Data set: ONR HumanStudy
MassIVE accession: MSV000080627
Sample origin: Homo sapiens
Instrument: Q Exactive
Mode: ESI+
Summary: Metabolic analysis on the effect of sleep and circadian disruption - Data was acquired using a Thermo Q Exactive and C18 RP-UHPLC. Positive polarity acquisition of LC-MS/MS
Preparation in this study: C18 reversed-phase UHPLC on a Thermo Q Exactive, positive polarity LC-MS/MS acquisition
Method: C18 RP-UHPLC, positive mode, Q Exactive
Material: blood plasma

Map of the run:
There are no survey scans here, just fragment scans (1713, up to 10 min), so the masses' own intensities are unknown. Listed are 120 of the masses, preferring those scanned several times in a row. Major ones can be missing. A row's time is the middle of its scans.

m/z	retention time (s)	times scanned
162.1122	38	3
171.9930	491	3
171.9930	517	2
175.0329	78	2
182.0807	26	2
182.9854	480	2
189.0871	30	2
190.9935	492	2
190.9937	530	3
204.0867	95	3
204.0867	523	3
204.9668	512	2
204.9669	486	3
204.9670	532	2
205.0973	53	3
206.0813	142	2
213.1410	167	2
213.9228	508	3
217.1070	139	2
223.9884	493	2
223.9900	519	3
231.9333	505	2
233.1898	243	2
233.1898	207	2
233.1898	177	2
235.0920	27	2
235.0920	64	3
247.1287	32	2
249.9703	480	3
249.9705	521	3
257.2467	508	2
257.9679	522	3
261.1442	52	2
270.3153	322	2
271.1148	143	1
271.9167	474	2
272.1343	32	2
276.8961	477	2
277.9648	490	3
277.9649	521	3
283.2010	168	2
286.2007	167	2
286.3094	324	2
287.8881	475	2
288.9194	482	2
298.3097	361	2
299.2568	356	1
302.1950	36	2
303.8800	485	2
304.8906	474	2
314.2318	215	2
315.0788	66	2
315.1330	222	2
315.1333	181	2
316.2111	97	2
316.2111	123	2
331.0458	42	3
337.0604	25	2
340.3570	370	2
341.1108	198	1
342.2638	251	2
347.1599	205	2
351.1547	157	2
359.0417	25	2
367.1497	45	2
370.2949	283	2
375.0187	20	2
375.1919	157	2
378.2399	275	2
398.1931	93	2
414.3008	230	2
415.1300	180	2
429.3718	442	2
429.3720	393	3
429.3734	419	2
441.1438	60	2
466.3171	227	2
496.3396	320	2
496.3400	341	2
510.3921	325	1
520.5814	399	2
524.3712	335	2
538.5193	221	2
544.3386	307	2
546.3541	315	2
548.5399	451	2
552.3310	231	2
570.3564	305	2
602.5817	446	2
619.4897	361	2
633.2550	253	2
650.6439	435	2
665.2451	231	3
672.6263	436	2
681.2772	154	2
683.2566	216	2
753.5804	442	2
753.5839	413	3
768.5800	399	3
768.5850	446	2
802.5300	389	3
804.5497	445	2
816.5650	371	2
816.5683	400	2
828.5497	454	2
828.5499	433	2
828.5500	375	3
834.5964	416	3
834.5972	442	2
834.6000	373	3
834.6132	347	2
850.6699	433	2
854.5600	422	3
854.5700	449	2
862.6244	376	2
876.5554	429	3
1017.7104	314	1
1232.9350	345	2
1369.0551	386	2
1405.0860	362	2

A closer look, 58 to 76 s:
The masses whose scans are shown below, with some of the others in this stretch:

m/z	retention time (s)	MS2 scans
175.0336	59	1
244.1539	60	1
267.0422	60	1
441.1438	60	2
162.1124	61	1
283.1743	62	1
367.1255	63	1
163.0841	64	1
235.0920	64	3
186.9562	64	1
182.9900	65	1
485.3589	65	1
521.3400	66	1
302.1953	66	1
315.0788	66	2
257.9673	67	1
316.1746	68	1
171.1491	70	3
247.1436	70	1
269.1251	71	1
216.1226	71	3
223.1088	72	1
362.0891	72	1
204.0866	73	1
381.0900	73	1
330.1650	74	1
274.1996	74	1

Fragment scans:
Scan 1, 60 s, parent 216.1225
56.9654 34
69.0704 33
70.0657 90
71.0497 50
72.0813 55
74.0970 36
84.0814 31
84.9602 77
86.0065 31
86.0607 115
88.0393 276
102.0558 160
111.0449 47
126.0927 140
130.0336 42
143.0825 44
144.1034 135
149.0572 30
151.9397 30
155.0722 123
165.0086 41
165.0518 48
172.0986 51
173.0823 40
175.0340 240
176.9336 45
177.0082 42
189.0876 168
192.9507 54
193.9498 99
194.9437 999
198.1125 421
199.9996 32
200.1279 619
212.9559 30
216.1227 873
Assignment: Tentative composition C10H18NO4+. This scan alone may not settle the call.

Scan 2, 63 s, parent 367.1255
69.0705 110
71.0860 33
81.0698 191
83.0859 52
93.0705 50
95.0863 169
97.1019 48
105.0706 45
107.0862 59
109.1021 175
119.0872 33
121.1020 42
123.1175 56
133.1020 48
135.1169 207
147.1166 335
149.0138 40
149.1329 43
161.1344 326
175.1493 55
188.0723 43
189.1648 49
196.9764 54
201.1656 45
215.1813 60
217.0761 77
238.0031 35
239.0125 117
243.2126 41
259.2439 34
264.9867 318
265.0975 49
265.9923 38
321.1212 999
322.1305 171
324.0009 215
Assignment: Losses from the precursor: CH2O2 to 321.1212. By mass alone: 147.1166 C11H15+, 135.1169 C10H15+, 123.1175 C9H15+, 107.0862 C8H11+, 95.0863 C7H11+, 93.0705 C7H9+, 83.0859 C6H11+, 81.0698 C6H9+, 69.0705 C5H9+. Ranked ion formulas (unconfirmed): C18H18F3N2O3+, score 0.38.

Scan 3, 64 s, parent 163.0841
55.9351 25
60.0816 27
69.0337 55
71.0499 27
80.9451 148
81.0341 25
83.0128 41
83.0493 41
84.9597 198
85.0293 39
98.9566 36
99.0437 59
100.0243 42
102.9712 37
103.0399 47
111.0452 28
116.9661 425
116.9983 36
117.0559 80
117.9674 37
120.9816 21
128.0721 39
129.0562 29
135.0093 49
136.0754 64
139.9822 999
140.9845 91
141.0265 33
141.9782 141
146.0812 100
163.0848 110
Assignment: By mass alone: 146.0812 C6H12NO3+, 69.0337 C4H5O+.

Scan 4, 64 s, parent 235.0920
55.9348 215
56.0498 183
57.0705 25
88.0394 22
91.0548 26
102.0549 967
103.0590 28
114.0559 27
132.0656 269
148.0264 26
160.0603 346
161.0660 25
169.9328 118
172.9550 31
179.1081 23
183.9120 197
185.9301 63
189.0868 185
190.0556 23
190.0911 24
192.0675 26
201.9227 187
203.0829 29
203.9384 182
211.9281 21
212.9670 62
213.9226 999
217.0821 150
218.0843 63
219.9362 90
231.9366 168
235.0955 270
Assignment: Composition C8H15N2O6+; not identified further. Estimated probability 1.00. Class: Carboxylic acids and derivatives.
Fragment ions:
  56.0498: C3H6N+
  102.0549: C4H8NO2+
  132.0656: C5H10NO3+
  160.0603: C6H10NO4+ (loss of C2H5NO2)
  189.0868: C7H13N2O4+ (loss of CH2O2)
  217.0821: C8H13N2O5+ (loss of H2O)

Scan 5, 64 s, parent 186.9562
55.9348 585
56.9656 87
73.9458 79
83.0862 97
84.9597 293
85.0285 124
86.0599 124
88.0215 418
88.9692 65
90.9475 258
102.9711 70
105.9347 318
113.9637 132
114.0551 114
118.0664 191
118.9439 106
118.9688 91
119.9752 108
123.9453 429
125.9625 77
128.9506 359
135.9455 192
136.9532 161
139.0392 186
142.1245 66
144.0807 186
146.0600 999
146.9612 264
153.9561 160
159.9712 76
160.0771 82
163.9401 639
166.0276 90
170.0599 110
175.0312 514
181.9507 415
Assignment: Likely inorganic or metal-containing ion. Estimated probability 0.80.

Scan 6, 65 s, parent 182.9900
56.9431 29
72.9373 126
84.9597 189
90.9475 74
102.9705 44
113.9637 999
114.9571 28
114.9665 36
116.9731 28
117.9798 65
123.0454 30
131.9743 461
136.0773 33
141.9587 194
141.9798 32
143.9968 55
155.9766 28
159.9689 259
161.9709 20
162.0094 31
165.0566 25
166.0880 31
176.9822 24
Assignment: Likely inorganic or metal-containing ion. Estimated probability 0.80.

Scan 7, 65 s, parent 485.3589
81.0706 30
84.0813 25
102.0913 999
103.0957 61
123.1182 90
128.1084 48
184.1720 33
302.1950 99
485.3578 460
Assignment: Likely CC1(C)CC(OC(=O)CCC(=O)OC2CC(C)(C)N(CCO)C(C)(C)C2)CC(C)(C)N1CCO (C26H48N2O6, [M+H]+). Estimated probability 0.72. Class: Piperidines.
Fragment ions:
  102.0913: C5H12NO+
  302.1950: C15H28NO5+ from *OC(=O)CCC(=O)OC1CC(C)(C)N(CCO)C(C)(C)C1
  485.3578: C26H49N2O6+ (precursor)
Chance of each structure for C26H48N2O6 [M+H]+:
  CC1(C)CC(OC(=O)CCC(=O)OC2CC(C)(C)N(CCO)C(C)(C)C2)CC(C)(C)N1CCO (72%)
  CCON1C(C)(C)CC(OC(=O)CCC(=O)OC2CC(C)(C)N(OCC)C(C)(C)C2)CC1(C)C (4%)
  not listed (24%)

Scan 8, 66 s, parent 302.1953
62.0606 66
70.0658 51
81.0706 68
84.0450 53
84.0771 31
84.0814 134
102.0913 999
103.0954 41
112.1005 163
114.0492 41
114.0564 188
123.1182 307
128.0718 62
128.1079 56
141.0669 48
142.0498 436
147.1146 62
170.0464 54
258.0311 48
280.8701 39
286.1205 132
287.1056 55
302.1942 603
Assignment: Tentative composition C15H28NO5+. Estimated probability 0.79.
Fragment ions:
  62.0606: C2H8NO+
  70.0658: C4H8N+
  81.0706: C6H9+
  84.0450: C4H6NO+
  84.0814: C5H10N+
  102.0913: C5H12NO+
  128.1079: C7H14NO+
  142.0498: C6H8NO3+
  302.1942: C15H28NO5+ (precursor)
Chance of each structure for C15H27NO5 [M+H]+:
  CC1(C)CC(OC(=O)CCC(=O)O)CC(C)(C)N1CCO (18%)
  CCON1C(C)(C)CC(OC(=O)CCC(=O)O)CC1(C)C (3%)
  not listed (79%)

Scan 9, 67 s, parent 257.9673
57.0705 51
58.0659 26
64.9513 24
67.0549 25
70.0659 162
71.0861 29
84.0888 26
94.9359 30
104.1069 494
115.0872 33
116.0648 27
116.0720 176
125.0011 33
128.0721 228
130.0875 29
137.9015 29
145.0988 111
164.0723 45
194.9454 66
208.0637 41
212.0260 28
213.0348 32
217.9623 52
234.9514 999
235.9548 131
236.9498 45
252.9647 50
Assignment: Likely inorganic or metal-containing ion. This scan alone may not settle the call. Estimated probability 0.78.

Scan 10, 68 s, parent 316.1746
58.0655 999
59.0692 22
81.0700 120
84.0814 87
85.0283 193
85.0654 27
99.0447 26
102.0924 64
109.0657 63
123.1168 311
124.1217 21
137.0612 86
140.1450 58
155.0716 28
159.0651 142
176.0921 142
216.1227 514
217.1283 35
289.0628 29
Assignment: Ranked ion formulas (unconfirmed): C15H26NO6+, score 0.72. Assuming C15H26NO6+: fragment formulas: 216.1227 C10H18NO4+, 176.0921 C7H14NO4+, 159.0651 C7H11O4+, 123.1168 C9H15+, 109.0657 C7H9O+, 85.0283 C4H5O2+, 84.0814 C5H10N+, 81.0700 C6H9+, 58.0655 C3H8N+.

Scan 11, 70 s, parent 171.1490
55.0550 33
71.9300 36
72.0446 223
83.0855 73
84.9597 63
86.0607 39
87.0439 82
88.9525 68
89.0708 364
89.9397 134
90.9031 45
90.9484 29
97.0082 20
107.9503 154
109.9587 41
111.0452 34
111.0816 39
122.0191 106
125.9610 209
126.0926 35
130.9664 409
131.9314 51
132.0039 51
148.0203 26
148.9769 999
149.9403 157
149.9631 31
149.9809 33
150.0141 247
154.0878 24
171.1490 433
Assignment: Tentative composition C9H19N2O+. This scan alone may not settle the call. Some main peaks are unassigned, so the spectrum may be mixed.

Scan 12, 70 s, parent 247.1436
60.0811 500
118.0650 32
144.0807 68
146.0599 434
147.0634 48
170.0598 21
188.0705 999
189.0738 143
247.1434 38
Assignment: Hypaphorine, C14H18N2O2, [M+H]+, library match (level 2). SMILES C(=O)([O-])C(Cc1c[nH]c2ccccc12)[N+](C)(C)C Regioisomers cannot be ruled out by MS2.
Fragment ions:
  60.0811: C3H10N+ protonated trimethylamine
  118.0650: C8H8N+ from *c1c[nH]c2ccccc12
  144.0807: C10H10N+
  146.0599: C9H8NO+
  170.0598: C11H8NO+
  188.0705: C11H10NO2+ (loss of C3H9N)
  247.1434: C14H19N2O2+ (precursor)

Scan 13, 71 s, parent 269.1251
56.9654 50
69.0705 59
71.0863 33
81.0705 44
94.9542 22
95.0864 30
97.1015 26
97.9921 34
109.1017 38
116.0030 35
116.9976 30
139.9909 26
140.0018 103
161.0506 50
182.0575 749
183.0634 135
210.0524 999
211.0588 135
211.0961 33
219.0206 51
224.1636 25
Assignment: Elutes with scan 12, and together they fit one molecule, C14H18N2O2, as [M+H]+ there and [M+Na]+ here. Likely Hypaphorine, C[N+](C)(C)C(Cc1c[nH]c2ccccc12)C(=O)O (C14H18N2O2, [M+Na]+). Estimated probability 0.79.
Fragment ions:
  69.0705: C5H9+
  81.0705: C6H9+
  182.0575: C10H9NNaO+ (loss of C4H9NO)
  210.0524: C11H9NNaO2+ (loss of C3H9N)
Chance of each structure:
  Hypaphorine, C[N+](C)(C)C(Cc1c[nH]c2ccccc12)C(=O)O as [M+Na]+ (79%)
  3-(1H-indol-3-yl)-2-(propylamino)propanoic acid, CCCNC(Cc1c[nH]c2ccccc12)C(=O)O as [M+Na]+ (7%)
  not listed (14%)

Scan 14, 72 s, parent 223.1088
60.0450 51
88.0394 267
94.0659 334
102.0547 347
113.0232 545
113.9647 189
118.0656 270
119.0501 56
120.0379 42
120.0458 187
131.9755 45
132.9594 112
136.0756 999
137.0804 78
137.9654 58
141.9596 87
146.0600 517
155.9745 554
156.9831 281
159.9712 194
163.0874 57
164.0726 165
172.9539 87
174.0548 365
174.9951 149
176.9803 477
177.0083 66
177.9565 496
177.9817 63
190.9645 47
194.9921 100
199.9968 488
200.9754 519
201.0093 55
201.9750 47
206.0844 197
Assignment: Composition C11H15N2O3+; not identified further. This scan alone may not settle the call.

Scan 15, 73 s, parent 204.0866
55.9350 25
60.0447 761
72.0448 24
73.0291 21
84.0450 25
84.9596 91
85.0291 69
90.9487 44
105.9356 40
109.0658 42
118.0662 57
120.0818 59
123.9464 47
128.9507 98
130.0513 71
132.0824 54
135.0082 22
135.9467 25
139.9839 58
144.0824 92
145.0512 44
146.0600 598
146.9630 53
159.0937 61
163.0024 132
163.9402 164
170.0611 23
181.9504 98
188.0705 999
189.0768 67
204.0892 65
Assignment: Tentative composition C8H14NO5+. The call may need more than this one scan. Some main peaks are unassigned, so the spectrum may be mixed.

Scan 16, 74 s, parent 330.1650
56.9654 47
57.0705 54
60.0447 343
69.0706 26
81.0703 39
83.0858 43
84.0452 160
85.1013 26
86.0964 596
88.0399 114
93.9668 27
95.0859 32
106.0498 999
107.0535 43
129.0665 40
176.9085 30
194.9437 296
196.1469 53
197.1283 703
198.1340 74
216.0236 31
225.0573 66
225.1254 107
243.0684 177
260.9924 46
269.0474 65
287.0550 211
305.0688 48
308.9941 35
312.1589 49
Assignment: Composition C14H24N3O6+; not identified further. Estimated probability 1.00.
Fragment ions:
  57.0705: C4H9+
  60.0447: C2H6NO+
  83.0858: C6H11+
  84.0452: C4H6NO+
  86.0964: C5H12N+
  88.0399: C3H6NO2+
  106.0498: C3H8NO3+
  197.1283: C10H17N2O2+

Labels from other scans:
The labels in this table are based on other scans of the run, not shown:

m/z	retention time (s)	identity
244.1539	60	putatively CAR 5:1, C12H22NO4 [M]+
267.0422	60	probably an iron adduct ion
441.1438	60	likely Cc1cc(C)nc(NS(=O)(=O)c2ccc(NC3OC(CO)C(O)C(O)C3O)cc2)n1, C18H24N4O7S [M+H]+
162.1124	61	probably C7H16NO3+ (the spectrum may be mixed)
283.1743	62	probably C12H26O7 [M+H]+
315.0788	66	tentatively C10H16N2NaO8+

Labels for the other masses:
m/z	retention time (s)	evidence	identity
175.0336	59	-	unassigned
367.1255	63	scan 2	unassigned
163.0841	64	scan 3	unassigned
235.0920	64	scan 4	C8H15N2O6+
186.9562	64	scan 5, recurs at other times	probably an inorganic or metal-containing ion (perhaps background, or a peak's tail)
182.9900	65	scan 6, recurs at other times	probably an inorganic or metal-containing ion (perhaps background, or a peak's tail)
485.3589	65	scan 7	likely CC1(C)CC(OC(=O)CCC(=O)OC2CC(C)(C)N(CCO)C(C)(C)C2)CC(C)(C)N1CCO, C26H48N2O6 [M+H]+, usually a lab contaminant
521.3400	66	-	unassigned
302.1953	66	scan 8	tentatively C15H28NO5+
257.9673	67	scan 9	probably an inorganic or metal-containing ion
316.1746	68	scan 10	unassigned
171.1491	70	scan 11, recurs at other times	tentatively C9H19N2O+ (the spectrum may be mixed) (perhaps background, or a peak's tail)
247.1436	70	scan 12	putatively Hypaphorine, C14H18N2O2 [M+H]+
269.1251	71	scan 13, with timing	probably [M+Na]+ of the molecule that gives 247.1436 (putatively Hypaphorine)
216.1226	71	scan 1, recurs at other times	tentatively C10H18NO4+ (perhaps background, or a peak's tail)
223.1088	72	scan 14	probably C11H15N2O3+
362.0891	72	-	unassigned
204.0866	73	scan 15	tentatively C8H14NO5+ (the spectrum may be mixed)
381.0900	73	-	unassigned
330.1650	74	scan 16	C14H24N3O6+
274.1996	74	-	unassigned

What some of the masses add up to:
- At 70 s, 2 masses probably come from one molecule, putatively Hypaphorine (C14H18N2O2): 247.1436 [M+H]+ and 269.1251 [M+Na]+.